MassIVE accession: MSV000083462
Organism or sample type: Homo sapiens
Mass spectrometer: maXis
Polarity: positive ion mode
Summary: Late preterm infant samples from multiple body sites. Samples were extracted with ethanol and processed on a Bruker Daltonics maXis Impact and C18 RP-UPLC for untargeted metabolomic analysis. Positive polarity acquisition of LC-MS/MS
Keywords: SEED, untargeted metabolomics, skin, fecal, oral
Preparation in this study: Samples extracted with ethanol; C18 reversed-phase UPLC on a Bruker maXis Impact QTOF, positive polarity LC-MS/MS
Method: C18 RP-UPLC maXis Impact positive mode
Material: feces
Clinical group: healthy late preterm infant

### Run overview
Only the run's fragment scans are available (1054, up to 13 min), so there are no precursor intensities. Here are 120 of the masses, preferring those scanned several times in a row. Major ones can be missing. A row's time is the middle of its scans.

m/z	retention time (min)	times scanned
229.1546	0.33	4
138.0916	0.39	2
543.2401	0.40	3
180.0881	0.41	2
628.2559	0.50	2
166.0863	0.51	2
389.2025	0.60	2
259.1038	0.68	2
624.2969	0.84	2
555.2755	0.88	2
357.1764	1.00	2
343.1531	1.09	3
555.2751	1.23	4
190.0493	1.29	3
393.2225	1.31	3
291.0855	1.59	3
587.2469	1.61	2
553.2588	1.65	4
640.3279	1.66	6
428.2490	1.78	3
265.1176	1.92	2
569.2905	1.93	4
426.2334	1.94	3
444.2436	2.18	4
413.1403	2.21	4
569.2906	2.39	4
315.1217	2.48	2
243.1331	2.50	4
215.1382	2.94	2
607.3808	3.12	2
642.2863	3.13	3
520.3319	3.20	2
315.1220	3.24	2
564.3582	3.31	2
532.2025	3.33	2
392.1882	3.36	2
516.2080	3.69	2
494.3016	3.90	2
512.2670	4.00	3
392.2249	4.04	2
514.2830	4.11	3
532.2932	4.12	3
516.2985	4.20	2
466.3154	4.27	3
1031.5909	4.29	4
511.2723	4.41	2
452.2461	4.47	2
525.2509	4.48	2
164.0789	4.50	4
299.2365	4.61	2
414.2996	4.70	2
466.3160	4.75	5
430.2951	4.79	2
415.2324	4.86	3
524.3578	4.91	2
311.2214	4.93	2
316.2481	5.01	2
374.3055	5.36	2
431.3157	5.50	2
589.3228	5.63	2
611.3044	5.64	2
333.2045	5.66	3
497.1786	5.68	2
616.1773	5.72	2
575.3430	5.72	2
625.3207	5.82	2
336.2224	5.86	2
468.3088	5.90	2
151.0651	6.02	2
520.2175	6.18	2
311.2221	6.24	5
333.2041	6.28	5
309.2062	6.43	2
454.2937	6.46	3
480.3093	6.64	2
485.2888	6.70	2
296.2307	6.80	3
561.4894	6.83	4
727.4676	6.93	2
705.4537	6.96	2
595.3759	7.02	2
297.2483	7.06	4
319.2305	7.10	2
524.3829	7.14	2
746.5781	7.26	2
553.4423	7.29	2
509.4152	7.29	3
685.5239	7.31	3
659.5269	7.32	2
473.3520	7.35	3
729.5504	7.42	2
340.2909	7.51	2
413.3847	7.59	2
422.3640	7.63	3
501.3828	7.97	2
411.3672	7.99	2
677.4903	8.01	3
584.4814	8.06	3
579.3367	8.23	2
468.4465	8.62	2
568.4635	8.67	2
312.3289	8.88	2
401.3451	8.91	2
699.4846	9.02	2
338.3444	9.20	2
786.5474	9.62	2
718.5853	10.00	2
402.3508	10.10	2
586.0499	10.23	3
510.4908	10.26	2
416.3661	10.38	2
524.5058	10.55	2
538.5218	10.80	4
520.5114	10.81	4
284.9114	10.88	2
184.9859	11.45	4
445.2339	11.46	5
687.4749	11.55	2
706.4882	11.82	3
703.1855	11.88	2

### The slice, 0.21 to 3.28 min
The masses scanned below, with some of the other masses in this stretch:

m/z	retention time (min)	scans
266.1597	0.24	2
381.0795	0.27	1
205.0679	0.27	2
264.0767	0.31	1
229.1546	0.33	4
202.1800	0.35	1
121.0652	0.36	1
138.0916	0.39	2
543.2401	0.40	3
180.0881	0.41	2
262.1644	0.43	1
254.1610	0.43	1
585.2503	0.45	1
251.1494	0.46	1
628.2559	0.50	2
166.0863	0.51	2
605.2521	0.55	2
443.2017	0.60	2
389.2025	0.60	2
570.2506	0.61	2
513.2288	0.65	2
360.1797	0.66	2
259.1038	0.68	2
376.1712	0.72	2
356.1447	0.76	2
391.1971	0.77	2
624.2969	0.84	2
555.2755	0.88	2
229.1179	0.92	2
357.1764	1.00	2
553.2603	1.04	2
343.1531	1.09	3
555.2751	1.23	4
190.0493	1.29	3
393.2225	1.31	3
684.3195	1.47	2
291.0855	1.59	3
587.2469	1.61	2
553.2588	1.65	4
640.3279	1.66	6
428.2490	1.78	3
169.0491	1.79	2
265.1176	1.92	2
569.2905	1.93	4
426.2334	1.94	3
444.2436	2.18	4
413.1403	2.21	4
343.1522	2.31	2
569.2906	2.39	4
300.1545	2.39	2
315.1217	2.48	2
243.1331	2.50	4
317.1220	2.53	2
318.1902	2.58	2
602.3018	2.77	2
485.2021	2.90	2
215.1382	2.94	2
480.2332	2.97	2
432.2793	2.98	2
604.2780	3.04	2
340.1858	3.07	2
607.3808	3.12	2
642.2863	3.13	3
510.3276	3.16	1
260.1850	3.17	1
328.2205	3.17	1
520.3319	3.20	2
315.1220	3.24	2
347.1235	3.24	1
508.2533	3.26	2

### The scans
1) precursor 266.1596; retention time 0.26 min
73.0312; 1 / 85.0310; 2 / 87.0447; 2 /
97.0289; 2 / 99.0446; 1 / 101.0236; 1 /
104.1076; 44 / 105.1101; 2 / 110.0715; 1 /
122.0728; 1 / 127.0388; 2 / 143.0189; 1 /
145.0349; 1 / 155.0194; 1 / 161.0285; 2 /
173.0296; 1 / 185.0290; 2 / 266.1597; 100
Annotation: Tentatively C[N+](C)(C)CCOC1OC(CO)C(O)C(O)C1O or a related isomer (C11H24NO6, [M]+). (p = 0.61).
Peak assignments: 87.0447 C4H7O2+ (C7H17NO4 lost) | 97.0289 C5H5O2+ | 104.1076 C5H14NO+ (C6H10O5 lost) | 127.0388 C6H7O3+ | 266.1597 precursor

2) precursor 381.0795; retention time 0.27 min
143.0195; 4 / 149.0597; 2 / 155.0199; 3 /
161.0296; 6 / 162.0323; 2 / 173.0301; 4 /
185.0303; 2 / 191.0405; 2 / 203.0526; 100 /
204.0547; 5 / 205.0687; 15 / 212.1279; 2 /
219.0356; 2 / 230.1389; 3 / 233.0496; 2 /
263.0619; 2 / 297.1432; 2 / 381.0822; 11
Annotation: Ion formula probably C12H22KO11+. This ion alone may not settle the call.

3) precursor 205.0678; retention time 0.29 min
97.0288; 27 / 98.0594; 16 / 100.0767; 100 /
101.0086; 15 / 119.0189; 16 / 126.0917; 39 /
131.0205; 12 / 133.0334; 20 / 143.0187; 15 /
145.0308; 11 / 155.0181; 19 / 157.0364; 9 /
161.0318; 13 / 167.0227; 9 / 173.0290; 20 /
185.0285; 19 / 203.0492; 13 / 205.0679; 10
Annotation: Ion formula probably C6H14NaO6+. A better scan would help confirm this. Much of the strong signal is not assigned to this ion.

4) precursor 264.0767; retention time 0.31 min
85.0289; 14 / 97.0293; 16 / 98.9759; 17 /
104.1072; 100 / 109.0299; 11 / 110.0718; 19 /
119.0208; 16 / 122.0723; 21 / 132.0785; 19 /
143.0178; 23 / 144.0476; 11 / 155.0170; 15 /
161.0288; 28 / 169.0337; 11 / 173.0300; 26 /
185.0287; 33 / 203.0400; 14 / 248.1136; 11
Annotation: Fragments with one fitting formula: 104.1072 C5H14NO+, 85.0289 C4H5O2+. Commonly read as 104.1072 (choline), though other structures fit.

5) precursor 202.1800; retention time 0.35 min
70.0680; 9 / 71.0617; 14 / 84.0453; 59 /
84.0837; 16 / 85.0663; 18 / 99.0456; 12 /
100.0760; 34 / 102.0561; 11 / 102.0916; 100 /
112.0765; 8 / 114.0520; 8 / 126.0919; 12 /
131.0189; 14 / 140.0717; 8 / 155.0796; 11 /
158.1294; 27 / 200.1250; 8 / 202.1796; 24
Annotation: Composition C11H24NO2+; not identified further. (p = 0.98).
Peak assignments: 84.0453 C4H6NO+ | 85.0663 C5H9O+ (C6H15NO lost) | 99.0456 C5H7O2+ | 100.0760 C5H10NO+ (C6H14O lost) | 102.0561 C4H8NO2+ (C7H16 lost) | 102.0916 C5H12NO+ (C6H12O lost) | 202.1796 precursor

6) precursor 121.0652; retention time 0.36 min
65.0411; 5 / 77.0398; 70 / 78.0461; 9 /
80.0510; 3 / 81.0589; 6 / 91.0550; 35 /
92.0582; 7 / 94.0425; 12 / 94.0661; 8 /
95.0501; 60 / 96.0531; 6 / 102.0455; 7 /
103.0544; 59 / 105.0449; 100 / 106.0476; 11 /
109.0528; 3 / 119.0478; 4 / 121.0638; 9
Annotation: Composition C8H9O+; not identified further. Possibly formed in the source. (p = 1.00).
Peak assignments: 77.0398 C6H5+ (C2H4O lost) | 91.0550 C7H7+ (CH2O lost) | 95.0501 C6H7O+ (C2H2 lost) | 103.0544 C8H7+ (H2O lost) | 121.0638 precursor

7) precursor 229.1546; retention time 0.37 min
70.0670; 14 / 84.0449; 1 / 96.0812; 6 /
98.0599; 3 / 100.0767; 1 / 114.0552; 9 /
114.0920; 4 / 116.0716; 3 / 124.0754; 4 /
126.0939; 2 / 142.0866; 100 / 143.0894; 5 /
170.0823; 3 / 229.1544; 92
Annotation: [M]+ of C11H21N2O3; best candidate, uncertain: Tmap, CC(C(=O)N1CCCC1C(=O)[O-])[N+](C)(C)C. (p = 0.69).
Peak assignments: 96.0812 C6H10N+ (C5H11NO3 lost) | 114.0552 C5H8NO2+ (C6H13NO lost) | 114.0920 C6H12NO+ (C5H9NO2 lost) | 142.0866 C7H12NO2+ (C4H9NO lost) | 229.1544 precursor
Candidates, with the chance of each: Tmap, CC(C(=O)N1CCCC1C(=O)[O-])[N+](C)(C)C as [M]+ (0.69) | C[N+](C)(C)CCC(=O)N1CCCC1C(=O)O as [M]+ (in silico) (0.03) | other (0.28)

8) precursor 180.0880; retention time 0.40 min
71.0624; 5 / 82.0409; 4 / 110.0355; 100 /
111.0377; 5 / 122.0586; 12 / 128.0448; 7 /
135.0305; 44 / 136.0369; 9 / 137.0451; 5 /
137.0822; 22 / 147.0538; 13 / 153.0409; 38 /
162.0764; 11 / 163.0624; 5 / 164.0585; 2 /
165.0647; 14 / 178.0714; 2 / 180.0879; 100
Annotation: [M+H]+ of C7H9N5O; best candidate, uncertain: CN(C)c1nc2nc[nH]c2c(=O)[nH]1. (p = 0.52).
Peak assignments: 110.0355 C4H4N3O+ (C3H6N2 lost) | 135.0305 C5H3N4O+ (C2H7N lost) | 137.0451 C5H5N4O+ (C2H5N lost) | 137.0822 C6H9N4+ (HNCO lost) | 162.0764 C7H8N5+ (H2O lost) | 163.0624 C7H7N4O+ (NH3 lost) | 180.0879 precursor
Candidates for C7H9N5O [M+H]+, with the chance of each: CN(C)c1nc2nc[nH]c2c(=O)[nH]1 (0.52) | other (0.48)

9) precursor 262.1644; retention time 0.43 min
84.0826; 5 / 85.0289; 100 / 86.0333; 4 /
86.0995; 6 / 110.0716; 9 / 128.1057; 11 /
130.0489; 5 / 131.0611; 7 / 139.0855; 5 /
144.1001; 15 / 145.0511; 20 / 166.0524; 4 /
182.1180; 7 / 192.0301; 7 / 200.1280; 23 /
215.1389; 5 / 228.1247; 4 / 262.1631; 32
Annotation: A weak lead: CAR 5:0;O, C12H23NO5, [M+H]+. (p = 0.59).
Peak assignments: 85.0289 C4H5O2+ (C8H19NO3 lost) | 128.1057 C7H14NO+ (C5H10O4 lost) | 130.0489 C5H8NO3+ (C7H16O2 lost) | 145.0511 C6H9O4+ (C6H15NO lost) | 182.1180 C10H16NO2+ | 200.1280 C10H18NO3+ (C2H6O2 lost) | 228.1247 C11H18NO4+ | 262.1631 precursor

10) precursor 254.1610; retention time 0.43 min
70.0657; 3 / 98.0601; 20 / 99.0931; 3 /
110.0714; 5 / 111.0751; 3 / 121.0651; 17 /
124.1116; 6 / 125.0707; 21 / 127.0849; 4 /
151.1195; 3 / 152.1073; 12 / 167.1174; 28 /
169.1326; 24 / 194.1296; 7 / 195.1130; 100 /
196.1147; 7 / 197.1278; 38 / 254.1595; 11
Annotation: Tentatively Verpacamide A, NC(N)=NCCCC1NC(=O)C2CCCN2C1=O or a related isomer (C11H19N5O2, [M+H]+). (p = 0.62).
Peak assignments: 98.0601 C5H8NO+ (C6H12N4O lost) | 110.0714 C5H8N3+ (C6H12N2O2 lost) | 121.0651 C8H9O+ (C3H11N5O lost) | 124.1116 C8H14N+ (C3H6N4O2 lost) | 125.0707 C6H9N2O+ (C5H11N3O lost) | 152.1073 C9H14NO+ (C2H6N4O lost) | 167.1174 C9H15N2O+ (C2H5N3O lost) | 194.1296 C10H16N3O+ (CH4N2O lost) | 195.1130 C10H15N2O2+ (CH5N3 lost) | 197.1278 C10H17N2O2+ (CH3N3 lost)

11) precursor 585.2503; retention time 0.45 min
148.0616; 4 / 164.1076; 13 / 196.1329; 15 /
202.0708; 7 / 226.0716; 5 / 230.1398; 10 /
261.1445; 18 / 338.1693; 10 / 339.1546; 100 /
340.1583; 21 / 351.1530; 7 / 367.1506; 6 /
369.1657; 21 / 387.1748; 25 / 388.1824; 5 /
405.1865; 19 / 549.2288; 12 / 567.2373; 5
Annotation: Candidate ion formulas, none certain: C23H41N2O15+, score 0.18. Neutral losses: 2 H2O to 549.2288, C6H12O6 to 405.1865, C12H20O10 to 261.1445.

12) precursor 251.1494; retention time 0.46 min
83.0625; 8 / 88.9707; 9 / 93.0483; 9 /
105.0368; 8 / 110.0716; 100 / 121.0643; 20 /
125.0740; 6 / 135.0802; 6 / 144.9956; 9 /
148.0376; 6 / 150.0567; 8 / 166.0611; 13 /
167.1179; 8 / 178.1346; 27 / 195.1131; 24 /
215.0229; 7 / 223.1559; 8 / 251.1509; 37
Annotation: Ion formula probably C12H19N4O2+. (p = 0.56).
Peak assignments: 110.0716 C5H8N3+ (C7H11NO2 lost) | 121.0643 C8H9O+ (C4H10N4O lost) | 135.0802 C9H11O+ (C3H8N4O lost) | 166.0611 C7H8N3O2+ (C5H11N lost) | 167.1179 C9H15N2O+ (C3H4N2O lost) | 178.1346 C10H16N3+ (C2H3NO2 lost) | 195.1131 C10H15N2O2+ (C2H4N2 lost) | 223.1559 C11H19N4O+ (CO lost) | 251.1509 precursor
Candidates, with the chance of each: Cyclo(histidyl-leucyl), CC(C)CC1NC(=O)C(Cc2cnc[nH]2)NC1=O as [M+H]+ (0.13) | Histidinyl-Leucine, CC(C)CC(NC(=O)C(N)Cc1c[nH]cn1)C(=O)O as [M+H-H2O]+ (0.08) | other (0.79)

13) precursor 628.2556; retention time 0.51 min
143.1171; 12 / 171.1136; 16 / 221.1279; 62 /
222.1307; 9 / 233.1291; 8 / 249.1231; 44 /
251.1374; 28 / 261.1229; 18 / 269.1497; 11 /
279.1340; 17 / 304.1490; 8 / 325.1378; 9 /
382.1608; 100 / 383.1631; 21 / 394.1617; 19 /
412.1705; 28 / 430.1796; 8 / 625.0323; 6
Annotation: Candidate ion formulas, none certain: C24H42N3O16+, score 0.09.

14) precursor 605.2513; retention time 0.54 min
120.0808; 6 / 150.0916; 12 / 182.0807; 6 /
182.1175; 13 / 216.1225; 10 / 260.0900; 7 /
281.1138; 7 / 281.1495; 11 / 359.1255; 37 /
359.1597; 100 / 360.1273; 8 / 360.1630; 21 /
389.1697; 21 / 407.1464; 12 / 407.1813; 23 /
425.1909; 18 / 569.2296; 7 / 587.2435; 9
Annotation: Ion C26H41N2O14+, likely [M+H]+ of C26H40N2O14; structure open. (p = 0.79).
Peak assignments: 120.0808 C8H10N+ | 150.0916 C9H12NO+ | 182.0807 C9H12NO3+ | 182.1175 C10H16NO2+ | 216.1225 C10H18NO4+ | 281.1138 C13H17N2O5+ | 281.1495 C14H21N2O4+ | 407.1813 C20H27N2O7+ (C6H14O7 lost) | 425.1909 C20H29N2O8+ (C6H12O6 lost) | 587.2435 C26H39N2O13+ (H2O lost)
Candidates for C26H40N2O14 [M+H]+, with the chance of each: CC(C)C(NCC1(O)OCC(O)C(OC2OC(CO)C(O)C(O)C2O)C1O)C(=O)NC(Cc1ccc(O)cc1)C(=O)O (in silico) (0.13) | CC(C)C(NCC(=O)C(O)C(OC1OC(CO)C(O)C(O)C1O)C(O)CO)C(=O)NC(Cc1ccc(O)cc1)C(=O)O (in silico) (0.04) | other (0.83)

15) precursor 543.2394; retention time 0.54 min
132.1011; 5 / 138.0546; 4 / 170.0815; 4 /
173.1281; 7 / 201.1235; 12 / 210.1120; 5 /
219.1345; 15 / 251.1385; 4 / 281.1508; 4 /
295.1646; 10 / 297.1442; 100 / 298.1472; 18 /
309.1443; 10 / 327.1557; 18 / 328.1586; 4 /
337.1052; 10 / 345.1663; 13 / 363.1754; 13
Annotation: Neutral losses: C6H12O6 to 363.1754, C12H20O10 to 219.1345.

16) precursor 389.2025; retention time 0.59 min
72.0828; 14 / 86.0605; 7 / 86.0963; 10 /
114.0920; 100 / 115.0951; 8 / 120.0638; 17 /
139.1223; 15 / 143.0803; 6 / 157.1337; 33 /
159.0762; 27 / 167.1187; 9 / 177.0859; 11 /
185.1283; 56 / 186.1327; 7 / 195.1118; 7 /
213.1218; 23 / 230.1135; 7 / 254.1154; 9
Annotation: Ion C16H29N4O7+, likely [M+H]+ of C16H28N4O7; structure open. (p = 0.86).
Peak assignments: 86.0605 C4H8NO+ | 86.0963 C5H12N+ | 114.0920 C6H12NO+ | 139.1223 C8H15N2+ | 143.0803 C6H11N2O2+ | 157.1337 C8H17N2O+ | 159.0762 C6H11N2O3+ | 167.1187 C9H15N2O+ | 177.0859 C6H13N2O4+ | 185.1283 C9H17N2O2+ | 195.1118 C10H15N2O2+ (C6H14N2O5 lost) | 213.1218 C10H17N2O3+ (C6H12N2O4 lost) | 230.1135 C9H16N3O4+ (C7H13NO3 lost)

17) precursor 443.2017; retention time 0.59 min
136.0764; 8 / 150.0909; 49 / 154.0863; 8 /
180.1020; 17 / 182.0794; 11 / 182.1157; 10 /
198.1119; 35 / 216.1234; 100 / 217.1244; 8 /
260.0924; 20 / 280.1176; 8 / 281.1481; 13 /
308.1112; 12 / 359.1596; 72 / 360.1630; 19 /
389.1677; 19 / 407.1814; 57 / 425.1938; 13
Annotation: Ion C20H31N2O9+, likely [M+H]+ of C20H30N2O9; structure open. (p = 0.84).
Peak assignments: 136.0764 C8H10NO+ | 150.0909 C9H12NO+ | 154.0863 C8H12NO2+ | 180.1020 C10H14NO2+ | 198.1119 C10H16NO3+ | 216.1234 C10H18NO4+ | 280.1176 C14H18NO5+ (C6H13NO4 lost) | 281.1481 C14H21N2O4+ (C6H10O5 lost) | 359.1596 C19H23N2O5+ | 407.1814 C20H27N2O7+ (2 H2O lost) | 425.1938 C20H29N2O8+ (H2O lost)
Candidates for C20H30N2O9 [M+H]+, with the chance of each: CC(C)C(NCC1(O)OCC(O)C(O)C1O)C(=O)NC(Cc1ccc(O)cc1)C(=O)O (0.18) | CC(C)C(NCC(=O)C(O)C(O)C(O)CO)C(=O)NC(Cc1ccc(O)cc1)C(=O)O (in silico) (0.10) | other (0.72)

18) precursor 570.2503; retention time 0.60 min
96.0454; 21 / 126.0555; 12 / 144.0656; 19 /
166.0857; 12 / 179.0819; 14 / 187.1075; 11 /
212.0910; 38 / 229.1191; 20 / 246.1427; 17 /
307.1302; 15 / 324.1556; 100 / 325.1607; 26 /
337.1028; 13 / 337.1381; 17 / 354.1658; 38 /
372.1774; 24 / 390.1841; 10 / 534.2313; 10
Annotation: Neutral losses: C12H20O10 to 246.1427. Fragments with one fitting formula: 144.0656 C6H10NO3+.

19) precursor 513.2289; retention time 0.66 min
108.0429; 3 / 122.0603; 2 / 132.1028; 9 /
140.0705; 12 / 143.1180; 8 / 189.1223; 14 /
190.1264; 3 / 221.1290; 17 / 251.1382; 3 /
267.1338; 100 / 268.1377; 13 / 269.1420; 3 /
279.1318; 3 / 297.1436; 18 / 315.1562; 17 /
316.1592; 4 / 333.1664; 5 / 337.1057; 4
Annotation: Ion C20H37N2O13+, likely [M+H]+ of C20H36N2O13; structure open. (p = 0.76).
Peak assignments: 132.1028 C6H14NO2+ | 140.0705 C7H10NO2+ | 143.1180 C7H15N2O+ | 189.1223 C8H17N2O3+ | 221.1290 C12H17N2O2+ | 267.1338 C13H19N2O4+ | 315.1562 C14H23N2O6+ (C6H14O7 lost) | 333.1664 C14H25N2O7+ (C6H12O6 lost)

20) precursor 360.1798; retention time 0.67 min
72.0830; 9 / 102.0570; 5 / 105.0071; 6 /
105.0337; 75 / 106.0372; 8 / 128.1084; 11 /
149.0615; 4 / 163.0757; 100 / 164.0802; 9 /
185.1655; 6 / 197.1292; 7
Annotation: [M+NH4]+ of C20H22O5; best candidate, uncertain: Di(propylene glycol) dibenzoate, CC(COCC(C)OC(=O)c1ccccc1)OC(=O)c1ccccc1. (p = 0.61).
Peak assignments: 105.0337 C7H5O+ | 163.0757 C10H11O2+ (C10H15NO3 lost)
Candidates for C20H22O5 [M+NH4]+, with the chance of each: Di(propylene glycol) dibenzoate, CC(COCC(C)OC(=O)c1ccccc1)OC(=O)c1ccccc1 (0.61) | 2-(2-benzoyloxypropoxy)propyl benzoate, CC(COC(=O)c1ccccc1)OCC(C)OC(=O)c1ccccc1 (0.14) | 2-(1-benzoyloxypropan-2-yloxy)propyl benzoate, CC(COC(=O)c1ccccc1)OC(C)COC(=O)c1ccccc1 (0.06) | 3-(3-benzoyloxypropoxy)propyl benzoate, O=C(OCCCOCCCOC(=O)c1ccccc1)c1ccccc1 (0.04) | other (0.15)

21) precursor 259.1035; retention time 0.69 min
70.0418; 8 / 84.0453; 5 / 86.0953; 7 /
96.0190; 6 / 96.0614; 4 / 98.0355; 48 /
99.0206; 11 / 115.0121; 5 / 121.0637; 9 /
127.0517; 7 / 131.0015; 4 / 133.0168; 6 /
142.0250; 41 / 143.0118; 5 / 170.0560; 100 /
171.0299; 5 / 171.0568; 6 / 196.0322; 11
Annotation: Candidate ion formulas, none certain: C9H15N4O5+, score 0.16. Fragments with one fitting formula: 86.0953 C5H12N+, 84.0453 C4H6NO+.

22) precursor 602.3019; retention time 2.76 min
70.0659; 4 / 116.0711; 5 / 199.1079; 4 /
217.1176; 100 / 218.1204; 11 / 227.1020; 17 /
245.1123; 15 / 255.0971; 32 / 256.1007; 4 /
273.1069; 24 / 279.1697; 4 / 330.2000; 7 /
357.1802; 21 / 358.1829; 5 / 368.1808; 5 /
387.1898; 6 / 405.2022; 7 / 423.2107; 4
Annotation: Ion C26H44N5O11+, likely [M+H]+ of C26H43N5O11; structure open. (p = 0.95).
Peak assignments: 70.0659 C4H8N+ | 116.0711 C5H10NO2+ | 199.1079 C9H15N2O3+ | 217.1176 C9H17N2O4+ | 227.1020 C10H15N2O4+ | 255.0971 C11H15N2O5+ | 279.1697 C15H23N2O3+ | 357.1802 C15H25N4O6+

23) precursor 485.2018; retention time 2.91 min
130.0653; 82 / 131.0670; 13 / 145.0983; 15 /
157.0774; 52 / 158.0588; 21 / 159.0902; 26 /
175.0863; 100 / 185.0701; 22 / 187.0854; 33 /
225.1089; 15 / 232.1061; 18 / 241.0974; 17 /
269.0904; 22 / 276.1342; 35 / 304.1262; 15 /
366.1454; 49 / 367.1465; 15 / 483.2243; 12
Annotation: Ion C24H29N4O7+, likely [M+H]+ of C24H28N4O7; structure open. (p = 0.95).
Peak assignments: 130.0653 C9H8N+ | 145.0983 C6H13N2O2+ | 157.0774 C10H9N2+ | 175.0863 C10H11N2O+ | 185.0701 C11H9N2O+ | 187.0854 C11H11N2O+ | 225.1089 C7H17N2O6+ | 241.0974 C14H13N2O2+ | 276.1342 C14H18N3O3+ | 366.1454 C20H20N3O4+ (C4H9NO3 lost)

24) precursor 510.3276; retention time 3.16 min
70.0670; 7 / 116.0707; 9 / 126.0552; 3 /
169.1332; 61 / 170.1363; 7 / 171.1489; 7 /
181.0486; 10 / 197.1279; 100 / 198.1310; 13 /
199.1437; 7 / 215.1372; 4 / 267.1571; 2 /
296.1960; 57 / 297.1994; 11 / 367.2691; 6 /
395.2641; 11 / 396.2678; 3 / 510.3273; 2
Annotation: Ion C25H44N5O6+, likely [M+H]+ of C25H43N5O6; structure open. (p = 0.99).
Peak assignments: 116.0707 C5H10NO2+ | 169.1332 C9H17N2O+ | 171.1489 C9H19N2O+ | 197.1279 C10H17N2O2+ | 199.1437 C10H19N2O2+ | 367.2691 C19H35N4O3+ (C6H9NO3 lost) | 395.2641 C20H35N4O4+ (C5H9NO2 lost) | 510.3273 precursor
Candidates for C25H43N5O6 [M+H]+, with the chance of each: CC(C)C(NC(=O)C1CCCN1)C(=O)NC(C(=O)NC(C(=O)N1CCCC1C(=O)O)C(C)C)C(C)C (in silico) (0.16) | CC(C)C(N)C(=O)NC(C(=O)N1CCCC1C(=O)NC(C(=O)N1CCCC1C(=O)O)C(C)C)C(C)C (0.08) | CC(C)C(N)C(=O)NC(C(=O)NC(C(=O)N1CCCC1C(=O)N1CCCC1C(=O)O)C(C)C)C(C)C (0.07) | other (0.69)

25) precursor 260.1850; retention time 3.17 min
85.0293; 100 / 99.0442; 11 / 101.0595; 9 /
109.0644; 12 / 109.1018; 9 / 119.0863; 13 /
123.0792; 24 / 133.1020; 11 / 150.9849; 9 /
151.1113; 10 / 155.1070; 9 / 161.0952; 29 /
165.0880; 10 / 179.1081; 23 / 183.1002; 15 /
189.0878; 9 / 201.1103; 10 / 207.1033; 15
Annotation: Ion formula probably C13H26NO4+. (p = 0.55).
Peak assignments: 85.0293 C4H5O2+ (C9H21NO2 lost) | 99.0442 C5H7O2+ (C8H19NO2 lost) | 101.0595 C5H9O2+ (C8H17NO2 lost) | 109.0644 C7H9O+ | 109.1018 C8H13+ (C5H13NO4 lost) | 119.0863 C9H11+ | 123.0792 C8H11O+ | 133.1020 C10H13+ | 151.1113 C10H15O+ | 155.1070 C9H15O2+ (C4H11NO2 lost) | 161.0952 C11H13O+ | 179.1081 C11H15O2+ | 183.1002 C10H15O3+

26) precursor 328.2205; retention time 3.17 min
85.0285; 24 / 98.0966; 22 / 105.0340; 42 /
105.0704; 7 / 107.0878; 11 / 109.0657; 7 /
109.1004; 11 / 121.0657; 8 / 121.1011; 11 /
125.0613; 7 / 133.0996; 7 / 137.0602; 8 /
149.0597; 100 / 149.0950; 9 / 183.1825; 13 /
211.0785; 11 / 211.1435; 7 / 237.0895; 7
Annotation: Ion C16H30N3O4+, likely [M+H]+ of C16H29N3O4; structure open. A better scan would help confirm this. (p = 0.81).
Peak assignments: 85.0285 C4H5O2+ | 98.0966 C6H12N+ | 105.0340 C7H5O+ | 105.0704 C8H9+ | 109.0657 C7H9O+ | 109.1004 C8H13+ | 121.0657 C8H9O+ | 121.1011 C9H13+ | 125.0613 C7H9O2+ | 137.0602 C8H9O2+ (C8H21N3O2 lost) | 149.0597 C9H9O2+ | 211.1435 C11H19N2O2+ (C5H11NO2 lost)
Candidates for C16H29N3O4 [M+H]+, with the chance of each: Ile-Pro-Val, CCC(C)C(N)C(=O)N1CCCC1C(=O)NC(C(=O)O)C(C)C (0.09) | Leu-Pro-Val, CC(C)CC(N)C(=O)N1CCCC1C(=O)NC(C(=O)O)C(C)C (0.03) | Diprotin B, CC(C)CC(NC(=O)C1CCCN1C(=O)C(N)C(C)C)C(=O)O (0.03) | other (0.85)

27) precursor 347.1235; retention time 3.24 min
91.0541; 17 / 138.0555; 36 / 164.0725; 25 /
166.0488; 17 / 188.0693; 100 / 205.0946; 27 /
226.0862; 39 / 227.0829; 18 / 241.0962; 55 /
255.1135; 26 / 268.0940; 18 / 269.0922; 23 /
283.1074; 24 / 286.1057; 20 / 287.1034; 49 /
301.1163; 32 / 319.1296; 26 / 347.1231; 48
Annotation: Ion formula probably C17H19N2O6+. (p = 0.78).
Peak assignments: 91.0541 C7H7+ | 138.0555 C7H8NO2+ | 166.0488 C8H8NO3+ (C9H11NO3 lost) | 188.0693 C11H10NO2+ (C6H9NO4 lost) | 226.0862 C14H12NO2+ (C3H7NO4 lost) | 227.0829 C13H11N2O2+ (C4H8O4 lost) | 241.0962 C14H13N2O2+ (C3H6O4 lost) | 255.1135 C15H15N2O2+ (C2H4O4 lost) | 269.0922 C15H13N2O3+ (C2H6O3 lost) | 283.1074 C16H15N2O3+ (CH2O2 + H2O lost) | 286.1057 C16H16NO4+ (CH3NO2 lost) | 287.1034 C15H15N2O4+ (C2H4O2 lost) | 301.1163 C16H17N2O4+ (CH2O2 lost) | 319.1296 C16H19N2O5+ (CO lost) | 347.1231 precursor

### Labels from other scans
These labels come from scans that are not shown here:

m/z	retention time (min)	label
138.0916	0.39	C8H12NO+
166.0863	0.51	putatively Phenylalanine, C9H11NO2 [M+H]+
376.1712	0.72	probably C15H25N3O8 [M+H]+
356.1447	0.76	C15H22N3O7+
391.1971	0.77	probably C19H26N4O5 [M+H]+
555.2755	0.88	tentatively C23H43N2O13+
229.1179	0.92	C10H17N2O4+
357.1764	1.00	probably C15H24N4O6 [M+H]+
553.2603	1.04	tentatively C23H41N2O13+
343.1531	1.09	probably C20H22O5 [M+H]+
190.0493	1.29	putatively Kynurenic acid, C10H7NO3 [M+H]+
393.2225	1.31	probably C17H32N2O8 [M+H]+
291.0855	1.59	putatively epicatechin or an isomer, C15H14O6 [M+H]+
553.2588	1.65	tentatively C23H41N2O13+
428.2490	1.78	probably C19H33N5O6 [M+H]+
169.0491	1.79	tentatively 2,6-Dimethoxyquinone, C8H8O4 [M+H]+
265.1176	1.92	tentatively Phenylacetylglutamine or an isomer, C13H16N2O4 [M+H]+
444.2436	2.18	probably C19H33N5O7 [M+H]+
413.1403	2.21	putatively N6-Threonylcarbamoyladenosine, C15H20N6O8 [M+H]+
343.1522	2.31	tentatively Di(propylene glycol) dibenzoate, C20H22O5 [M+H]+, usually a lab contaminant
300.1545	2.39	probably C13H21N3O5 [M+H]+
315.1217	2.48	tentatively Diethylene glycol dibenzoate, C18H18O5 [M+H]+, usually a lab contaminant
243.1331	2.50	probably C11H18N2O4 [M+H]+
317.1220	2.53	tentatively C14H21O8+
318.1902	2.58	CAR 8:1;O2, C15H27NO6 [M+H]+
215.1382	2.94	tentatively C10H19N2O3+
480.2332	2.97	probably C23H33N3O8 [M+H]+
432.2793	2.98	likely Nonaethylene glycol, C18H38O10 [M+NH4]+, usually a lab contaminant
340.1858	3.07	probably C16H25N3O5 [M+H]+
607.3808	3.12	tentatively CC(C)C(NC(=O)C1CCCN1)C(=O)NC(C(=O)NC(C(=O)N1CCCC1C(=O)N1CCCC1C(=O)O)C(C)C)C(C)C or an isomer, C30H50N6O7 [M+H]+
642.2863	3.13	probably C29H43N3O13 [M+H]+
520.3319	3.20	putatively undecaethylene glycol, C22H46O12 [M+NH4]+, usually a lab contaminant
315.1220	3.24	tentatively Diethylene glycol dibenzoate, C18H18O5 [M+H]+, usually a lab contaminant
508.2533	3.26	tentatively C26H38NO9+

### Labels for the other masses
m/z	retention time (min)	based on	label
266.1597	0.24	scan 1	tentatively C[N+](C)(C)CCOC1OC(CO)C(O)C(O)C1O or an isomer, C11H24NO6 [M]+
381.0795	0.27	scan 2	tentatively C12H22KO11+
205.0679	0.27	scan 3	tentatively C6H14NaO6+ (the spectrum may be mixed)
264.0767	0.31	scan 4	unassigned
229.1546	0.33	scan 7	tentatively Tmap, C11H21N2O3 [M]+
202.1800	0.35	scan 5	C11H24NO2+
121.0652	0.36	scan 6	C8H9O+
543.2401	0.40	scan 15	unassigned
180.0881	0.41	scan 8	tentatively CN(C)c1nc2nc[nH]c2c(=O)[nH]1, C7H9N5O [M+H]+
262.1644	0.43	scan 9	tentatively CAR 5:0;O, C12H23NO5 [M+H]+
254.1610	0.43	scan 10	tentatively Verpacamide A or an isomer, C11H19N5O2 [M+H]+
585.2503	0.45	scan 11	unassigned
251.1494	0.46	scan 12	tentatively C12H19N4O2+
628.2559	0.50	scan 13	unassigned
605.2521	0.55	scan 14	probably C26H40N2O14 [M+H]+
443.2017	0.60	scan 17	probably C20H30N2O9 [M+H]+
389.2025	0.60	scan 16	probably C16H28N4O7 [M+H]+
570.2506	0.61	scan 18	unassigned
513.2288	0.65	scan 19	probably C20H36N2O13 [M+H]+
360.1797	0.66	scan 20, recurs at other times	tentatively Di(propylene glycol) dibenzoate, C20H22O5 [M+NH4]+, usually a lab contaminant (perhaps background, or a peak's tail)
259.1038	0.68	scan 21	unassigned
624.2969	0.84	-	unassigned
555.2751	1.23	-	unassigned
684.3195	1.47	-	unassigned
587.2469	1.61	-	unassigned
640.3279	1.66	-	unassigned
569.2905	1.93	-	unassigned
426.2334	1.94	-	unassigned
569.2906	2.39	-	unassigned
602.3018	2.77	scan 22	probably C26H43N5O11 [M+H]+
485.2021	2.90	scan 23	probably C24H28N4O7 [M+H]+
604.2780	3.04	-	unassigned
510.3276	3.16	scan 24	probably C25H43N5O6 [M+H]+
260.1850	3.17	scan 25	tentatively C13H26NO4+
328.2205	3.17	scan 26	probably C16H29N3O4 [M+H]+
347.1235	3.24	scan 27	tentatively C17H19N2O6+